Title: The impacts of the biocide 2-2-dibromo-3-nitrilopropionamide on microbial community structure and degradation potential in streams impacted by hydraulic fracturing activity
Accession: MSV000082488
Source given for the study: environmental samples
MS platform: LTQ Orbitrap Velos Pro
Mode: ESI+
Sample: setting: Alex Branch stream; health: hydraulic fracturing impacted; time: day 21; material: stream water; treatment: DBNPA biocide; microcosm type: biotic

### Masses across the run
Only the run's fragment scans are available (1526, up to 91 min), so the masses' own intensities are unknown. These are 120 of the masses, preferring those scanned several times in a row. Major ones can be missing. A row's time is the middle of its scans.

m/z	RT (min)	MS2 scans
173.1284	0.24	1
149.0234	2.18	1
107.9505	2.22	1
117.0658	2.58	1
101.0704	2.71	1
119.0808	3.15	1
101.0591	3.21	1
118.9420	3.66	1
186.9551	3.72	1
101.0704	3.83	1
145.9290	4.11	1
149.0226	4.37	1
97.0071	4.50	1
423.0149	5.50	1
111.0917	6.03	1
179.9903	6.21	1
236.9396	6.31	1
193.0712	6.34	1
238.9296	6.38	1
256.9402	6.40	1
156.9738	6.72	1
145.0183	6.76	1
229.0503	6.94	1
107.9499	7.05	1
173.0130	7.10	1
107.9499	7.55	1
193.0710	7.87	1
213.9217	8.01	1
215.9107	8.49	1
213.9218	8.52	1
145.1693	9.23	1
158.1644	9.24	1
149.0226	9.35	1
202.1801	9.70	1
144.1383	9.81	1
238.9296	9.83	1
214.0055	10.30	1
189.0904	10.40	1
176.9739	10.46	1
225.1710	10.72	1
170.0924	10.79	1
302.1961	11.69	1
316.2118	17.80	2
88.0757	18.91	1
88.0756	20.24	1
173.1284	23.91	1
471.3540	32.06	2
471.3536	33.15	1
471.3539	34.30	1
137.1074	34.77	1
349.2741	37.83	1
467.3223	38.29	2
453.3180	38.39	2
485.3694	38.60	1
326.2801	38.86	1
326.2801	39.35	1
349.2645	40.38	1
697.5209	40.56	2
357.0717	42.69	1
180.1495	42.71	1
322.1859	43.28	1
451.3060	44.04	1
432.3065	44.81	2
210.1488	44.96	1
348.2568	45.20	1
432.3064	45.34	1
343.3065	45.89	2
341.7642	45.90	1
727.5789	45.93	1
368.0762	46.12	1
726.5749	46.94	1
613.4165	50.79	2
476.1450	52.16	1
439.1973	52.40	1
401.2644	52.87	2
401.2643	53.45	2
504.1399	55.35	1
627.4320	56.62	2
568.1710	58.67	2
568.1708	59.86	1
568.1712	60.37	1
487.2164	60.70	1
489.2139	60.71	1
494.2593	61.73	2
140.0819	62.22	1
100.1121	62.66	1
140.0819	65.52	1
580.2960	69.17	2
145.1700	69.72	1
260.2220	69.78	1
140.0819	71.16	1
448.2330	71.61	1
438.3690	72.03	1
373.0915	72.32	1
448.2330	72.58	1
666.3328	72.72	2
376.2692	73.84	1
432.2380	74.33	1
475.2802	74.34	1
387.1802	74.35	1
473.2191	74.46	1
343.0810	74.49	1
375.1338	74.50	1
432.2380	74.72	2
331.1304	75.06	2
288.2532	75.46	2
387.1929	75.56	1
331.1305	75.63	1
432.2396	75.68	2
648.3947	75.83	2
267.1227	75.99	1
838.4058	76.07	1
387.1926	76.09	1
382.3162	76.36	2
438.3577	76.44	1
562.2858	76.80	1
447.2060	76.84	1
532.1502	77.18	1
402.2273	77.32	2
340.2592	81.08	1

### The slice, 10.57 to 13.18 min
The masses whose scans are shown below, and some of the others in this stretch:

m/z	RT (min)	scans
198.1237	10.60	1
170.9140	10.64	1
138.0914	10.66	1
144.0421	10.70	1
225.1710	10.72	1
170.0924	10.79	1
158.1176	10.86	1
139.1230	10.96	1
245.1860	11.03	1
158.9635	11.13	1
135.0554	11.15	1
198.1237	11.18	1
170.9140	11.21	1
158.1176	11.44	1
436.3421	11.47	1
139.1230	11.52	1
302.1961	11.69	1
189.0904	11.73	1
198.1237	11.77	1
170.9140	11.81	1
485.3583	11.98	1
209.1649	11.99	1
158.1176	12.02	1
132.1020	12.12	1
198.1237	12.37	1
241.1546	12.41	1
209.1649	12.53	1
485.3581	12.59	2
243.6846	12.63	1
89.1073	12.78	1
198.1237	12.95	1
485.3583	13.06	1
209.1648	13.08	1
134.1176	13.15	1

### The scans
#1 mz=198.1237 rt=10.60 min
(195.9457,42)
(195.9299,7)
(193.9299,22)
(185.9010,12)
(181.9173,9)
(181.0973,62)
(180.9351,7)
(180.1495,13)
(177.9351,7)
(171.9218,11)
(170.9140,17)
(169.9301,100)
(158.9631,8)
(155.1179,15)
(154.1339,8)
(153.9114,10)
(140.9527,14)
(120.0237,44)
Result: Ion formula probably C9H16N3O2+. Some main peaks are unassigned, so the spectrum may be mixed.

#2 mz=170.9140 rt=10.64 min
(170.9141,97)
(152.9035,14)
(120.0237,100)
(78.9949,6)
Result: Likely inorganic or metal-containing ion. This scan alone may not settle the call.

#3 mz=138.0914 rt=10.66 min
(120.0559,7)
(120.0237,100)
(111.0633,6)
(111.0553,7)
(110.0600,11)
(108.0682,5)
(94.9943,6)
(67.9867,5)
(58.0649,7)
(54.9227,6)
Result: Ion formula probably C8H12NO+. Some main peaks are unassigned, so the spectrum may be mixed.

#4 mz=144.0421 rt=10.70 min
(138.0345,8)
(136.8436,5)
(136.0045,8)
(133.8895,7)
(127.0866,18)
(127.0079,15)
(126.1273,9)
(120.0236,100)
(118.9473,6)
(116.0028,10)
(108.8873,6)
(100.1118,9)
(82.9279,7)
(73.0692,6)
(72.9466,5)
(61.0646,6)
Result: Fragments with one fitting formula: 61.0646 C3H9O+.

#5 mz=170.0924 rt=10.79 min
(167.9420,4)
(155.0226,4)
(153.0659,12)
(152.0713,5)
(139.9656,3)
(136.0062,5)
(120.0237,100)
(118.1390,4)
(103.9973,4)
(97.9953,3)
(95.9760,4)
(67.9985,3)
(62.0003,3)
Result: Ion formula probably C7H12N3O2+. Another ion of the same compound would help confirm this. Some main peaks are unassigned, so the spectrum may be mixed.

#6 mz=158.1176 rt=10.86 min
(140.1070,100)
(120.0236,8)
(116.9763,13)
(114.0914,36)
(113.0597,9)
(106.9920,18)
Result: C8H16NO2+; most likely C8H15NO2 as [M+H]+. No structure assigned.
Peak assignments:
  113.0597 C6H9O2+ loss of C2H7N
  114.0914 C6H12NO+ loss of C2H4O
  140.1070 C8H14NO+ loss of H2O

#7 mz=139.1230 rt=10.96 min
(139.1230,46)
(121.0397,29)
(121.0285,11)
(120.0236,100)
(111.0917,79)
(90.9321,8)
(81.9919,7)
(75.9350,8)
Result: Ion formula probably C8H15N2+. This scan alone may not settle the call. Some main peaks are unassigned, so the spectrum may be mixed.

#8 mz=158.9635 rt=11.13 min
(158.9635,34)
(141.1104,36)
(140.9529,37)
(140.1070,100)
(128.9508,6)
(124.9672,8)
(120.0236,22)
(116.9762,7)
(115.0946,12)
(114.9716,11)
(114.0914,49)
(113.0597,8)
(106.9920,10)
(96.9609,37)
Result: Likely salt cluster ion. This scan alone may not settle the call.

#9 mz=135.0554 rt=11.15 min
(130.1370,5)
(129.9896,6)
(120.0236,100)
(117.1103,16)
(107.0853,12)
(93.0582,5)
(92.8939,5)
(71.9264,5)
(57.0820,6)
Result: Ion formula probably C7H7N2O+. Some main peaks are unassigned, so the spectrum may be mixed.

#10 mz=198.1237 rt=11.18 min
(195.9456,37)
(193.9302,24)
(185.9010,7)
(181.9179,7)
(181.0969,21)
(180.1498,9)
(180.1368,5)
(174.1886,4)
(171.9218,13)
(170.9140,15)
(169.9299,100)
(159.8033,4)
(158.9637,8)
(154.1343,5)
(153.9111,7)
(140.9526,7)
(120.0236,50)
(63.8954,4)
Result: Ion formula probably C9H16N3O2+. Some main peaks are unassigned, so the spectrum may be mixed.

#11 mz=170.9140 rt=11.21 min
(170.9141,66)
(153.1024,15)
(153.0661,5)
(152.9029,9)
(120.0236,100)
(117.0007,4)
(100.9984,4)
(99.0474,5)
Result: Likely inorganic or metal-containing ion. This scan alone may not settle the call.

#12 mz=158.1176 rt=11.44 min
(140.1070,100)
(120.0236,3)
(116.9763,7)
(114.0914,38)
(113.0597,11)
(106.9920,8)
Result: C8H16NO2+; most likely C8H15NO2 as [M+H]+. No structure assigned.
Peak assignments:
  113.0597 C6H9O2+ loss of C2H7N
  114.0914 C6H12NO+ loss of C2H4O
  140.1070 C8H14NO+ loss of H2O

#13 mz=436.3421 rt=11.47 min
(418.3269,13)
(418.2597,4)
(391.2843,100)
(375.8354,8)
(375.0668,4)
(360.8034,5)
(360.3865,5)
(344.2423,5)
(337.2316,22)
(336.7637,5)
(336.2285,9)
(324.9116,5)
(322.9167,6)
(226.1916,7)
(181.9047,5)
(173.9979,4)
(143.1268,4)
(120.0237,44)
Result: Ion formula probably C26H46NO4+.
Peak assignments:
  391.2843 C24H39O4+ loss of C2H7N

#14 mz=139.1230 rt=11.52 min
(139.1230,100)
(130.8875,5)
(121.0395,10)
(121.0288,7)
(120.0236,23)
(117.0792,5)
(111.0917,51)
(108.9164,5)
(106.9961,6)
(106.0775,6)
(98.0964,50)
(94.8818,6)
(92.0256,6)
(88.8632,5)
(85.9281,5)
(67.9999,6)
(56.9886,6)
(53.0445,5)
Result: Ion formula C8H15N2+; adduct and structure open.
Peak assignments:
  98.0964 C6H12N+ loss of C2H3N
  106.0775 C8H10+•
  111.0917 C6H11N2+ loss of C2H4
  139.1230 C8H15N2+ (precursor)

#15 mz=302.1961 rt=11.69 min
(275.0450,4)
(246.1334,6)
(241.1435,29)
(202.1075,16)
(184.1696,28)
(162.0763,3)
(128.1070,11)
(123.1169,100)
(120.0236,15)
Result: C15H28NO5+; most likely C15H27NO5 as [M+H]+. No structure assigned. Likely class: Fatty Acyls.
Chance of each structure for C15H27NO5 [M+H]+:
  CC1(C)CC(OC(=O)CCC(=O)O)CC(C)(C)N1CCO (0.15)
  CC1(C)CC(O)CC(C)(C)N1CCOC(=O)CCC(=O)O (0.08)
  CCON1C(C)(C)CC(OC(=O)CCC(=O)O)CC1(C)C (0.04)
  CC(O)N1C(C)(C)CC(OC(=O)CCC(=O)O)CC1(C)C (0.04)
  other (0.69)
Peak assignments:
  123.1169 C9H15+
  128.1070 C7H14NO+
  184.1696 C11H22NO+
  202.1075 C9H16NO4+
  241.1435 C13H21O4+ loss of C2H7NO
  246.1334 C11H20NO5+ loss of C4H8

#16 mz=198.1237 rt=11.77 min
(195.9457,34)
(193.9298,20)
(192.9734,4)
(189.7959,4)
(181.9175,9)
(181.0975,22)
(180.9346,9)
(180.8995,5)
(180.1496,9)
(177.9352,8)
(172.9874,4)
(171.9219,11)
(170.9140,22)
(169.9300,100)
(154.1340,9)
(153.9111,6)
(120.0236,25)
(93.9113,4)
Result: Ion formula probably C9H16N3O2+. Some main peaks are unassigned, so the spectrum may be mixed.

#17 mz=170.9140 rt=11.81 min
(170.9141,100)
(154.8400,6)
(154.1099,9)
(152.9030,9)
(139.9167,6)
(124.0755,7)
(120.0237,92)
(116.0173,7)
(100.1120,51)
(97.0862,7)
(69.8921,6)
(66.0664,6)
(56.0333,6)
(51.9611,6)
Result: Likely inorganic or metal-containing ion. This scan alone may not settle the call.

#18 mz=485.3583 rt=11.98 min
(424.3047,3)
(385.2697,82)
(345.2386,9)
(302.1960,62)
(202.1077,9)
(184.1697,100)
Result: Candidate ion formulas, none certain: C26H49N2O6+ 0.72. Top candidate: [M+H]+ of C26H48N2O6. If C26H49N2O6+: fragments: 385.2697 C20H37N2O5+, 345.2386 C17H33N2O5+, 302.1960 C15H28NO5+, 202.1077 C9H16NO4+, 184.1697 C11H22NO+.

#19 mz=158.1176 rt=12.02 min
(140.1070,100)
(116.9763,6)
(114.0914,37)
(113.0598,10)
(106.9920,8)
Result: C8H16NO2+; most likely C8H15NO2 as [M+H]+. No structure assigned.
Peak assignments:
  113.0598 C6H9O2+ loss of C2H7N
  114.0914 C6H12NO+ loss of C2H4O
  140.1070 C8H14NO+ loss of H2O

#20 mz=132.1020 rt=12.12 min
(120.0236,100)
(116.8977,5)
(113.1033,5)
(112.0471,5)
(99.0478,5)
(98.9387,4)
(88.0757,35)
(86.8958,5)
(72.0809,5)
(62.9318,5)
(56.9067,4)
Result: C6H14NO2+; most likely C6H13NO2 as [M+H]+. No structure assigned. Some main peaks are unassigned, so the spectrum may be mixed.

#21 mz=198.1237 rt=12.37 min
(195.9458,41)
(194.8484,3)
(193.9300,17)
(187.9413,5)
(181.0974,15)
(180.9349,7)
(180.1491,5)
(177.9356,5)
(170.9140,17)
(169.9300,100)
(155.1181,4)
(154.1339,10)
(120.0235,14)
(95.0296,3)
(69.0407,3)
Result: Ion formula probably C9H16N3O2+. Some main peaks are unassigned, so the spectrum may be mixed.

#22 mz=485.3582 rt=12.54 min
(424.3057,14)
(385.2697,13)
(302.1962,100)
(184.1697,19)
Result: Candidate ion formulas, none certain: C26H49N2O6+ 0.43.

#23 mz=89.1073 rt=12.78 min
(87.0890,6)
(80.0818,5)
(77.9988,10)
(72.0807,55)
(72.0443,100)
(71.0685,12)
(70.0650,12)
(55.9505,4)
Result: Ion formula probably C4H13N2+. Some main peaks are unassigned, so the spectrum may be mixed.

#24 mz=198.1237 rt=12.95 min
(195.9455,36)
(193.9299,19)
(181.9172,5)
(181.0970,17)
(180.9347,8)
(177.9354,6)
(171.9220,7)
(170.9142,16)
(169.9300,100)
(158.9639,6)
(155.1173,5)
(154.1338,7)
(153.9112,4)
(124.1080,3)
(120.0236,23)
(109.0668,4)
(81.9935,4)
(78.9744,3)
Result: Ion formula probably C9H16N3O2+. Some main peaks are unassigned, so the spectrum may be mixed.

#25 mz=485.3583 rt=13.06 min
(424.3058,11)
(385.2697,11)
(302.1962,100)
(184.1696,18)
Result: Candidate ion formulas, none certain: C26H49N2O6+ 0.43.

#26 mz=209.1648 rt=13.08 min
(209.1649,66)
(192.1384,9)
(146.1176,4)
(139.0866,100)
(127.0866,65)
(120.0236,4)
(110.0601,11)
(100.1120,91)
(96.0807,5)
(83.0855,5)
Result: C12H21N2O+; most likely C12H20N2O as [M+H]+. No structure assigned.
Peak assignments:
  83.0855 C6H11+
  96.0807 C6H10N+
  100.1120 C6H14N+
  110.0601 C6H8NO+ loss of C6H13N
  127.0866 C6H11N2O+ loss of C6H10
  139.0866 C7H11N2O+ loss of C5H10
  192.1384 C12H18NO+ loss of NH3
  209.1649 C12H21N2O+ (precursor)

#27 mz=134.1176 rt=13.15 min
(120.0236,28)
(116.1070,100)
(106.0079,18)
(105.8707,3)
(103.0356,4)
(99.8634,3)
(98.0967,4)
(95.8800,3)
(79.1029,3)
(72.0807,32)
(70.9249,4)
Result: Ion formula C6H16NO2+; adduct and structure open. Another ion of the same compound would help confirm this.
Peak assignments:
  72.0807 C4H10N+ loss of C2H6O2
  116.1070 C6H14NO+ loss of H2O

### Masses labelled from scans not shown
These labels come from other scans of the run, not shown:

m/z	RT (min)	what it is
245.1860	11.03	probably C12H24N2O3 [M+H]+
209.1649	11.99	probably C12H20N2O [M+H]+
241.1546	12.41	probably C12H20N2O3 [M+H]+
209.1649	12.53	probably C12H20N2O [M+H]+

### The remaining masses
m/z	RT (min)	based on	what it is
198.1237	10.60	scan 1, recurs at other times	tentatively C9H16N3O2+ (the spectrum may be mixed) (perhaps background, or a peak's tail)
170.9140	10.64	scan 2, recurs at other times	probably an inorganic or metal-containing ion (perhaps background, or a peak's tail)
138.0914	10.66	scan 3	tentatively C8H12NO+ (the spectrum may be mixed)
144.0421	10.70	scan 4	unlabelled
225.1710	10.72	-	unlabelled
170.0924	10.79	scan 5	tentatively C7H12N3O2+ (the spectrum may be mixed)
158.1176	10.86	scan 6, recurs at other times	probably C8H15NO2 [M+H]+ (perhaps background, or a peak's tail)
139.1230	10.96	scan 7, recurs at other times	tentatively C8H15N2+ (the spectrum may be mixed) (perhaps background, or a peak's tail)
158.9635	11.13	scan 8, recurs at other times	probably a salt cluster ion (perhaps background, or a peak's tail)
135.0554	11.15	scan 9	tentatively C7H7N2O+ (the spectrum may be mixed)
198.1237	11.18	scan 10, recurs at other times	tentatively C9H16N3O2+ (the spectrum may be mixed) (perhaps background, or a peak's tail)
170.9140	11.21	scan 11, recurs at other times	probably an inorganic or metal-containing ion (perhaps background, or a peak's tail)
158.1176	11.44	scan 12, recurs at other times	probably C8H15NO2 [M+H]+ (perhaps background, or a peak's tail)
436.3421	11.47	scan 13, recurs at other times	tentatively C26H46NO4+ (perhaps background, or a peak's tail)
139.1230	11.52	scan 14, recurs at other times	C8H15N2+ (perhaps background, or a peak's tail)
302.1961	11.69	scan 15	probably C15H27NO5 [M+H]+
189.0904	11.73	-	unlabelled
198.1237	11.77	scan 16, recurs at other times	tentatively C9H16N3O2+ (the spectrum may be mixed) (perhaps background, or a peak's tail)
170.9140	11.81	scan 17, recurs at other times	probably an inorganic or metal-containing ion (perhaps background, or a peak's tail)
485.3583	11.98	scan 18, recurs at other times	unlabelled (perhaps background, or a peak's tail)
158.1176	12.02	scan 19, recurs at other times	probably C8H15NO2 [M+H]+ (perhaps background, or a peak's tail)
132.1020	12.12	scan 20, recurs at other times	probably C6H13NO2 [M+H]+ (the spectrum may be mixed) (perhaps background, or a peak's tail)
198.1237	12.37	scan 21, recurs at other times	tentatively C9H16N3O2+ (the spectrum may be mixed) (perhaps background, or a peak's tail)
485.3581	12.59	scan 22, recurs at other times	unlabelled (perhaps background, or a peak's tail)
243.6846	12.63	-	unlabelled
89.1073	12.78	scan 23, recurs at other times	tentatively C4H13N2+ (the spectrum may be mixed) (perhaps background, or a peak's tail)
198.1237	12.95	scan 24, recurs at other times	tentatively C9H16N3O2+ (the spectrum may be mixed) (perhaps background, or a peak's tail)
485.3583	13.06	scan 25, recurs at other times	unlabelled (perhaps background, or a peak's tail)
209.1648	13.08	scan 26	probably C12H20N2O [M+H]+
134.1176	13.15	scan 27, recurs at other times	probably C6H16NO2+ (perhaps background, or a peak's tail)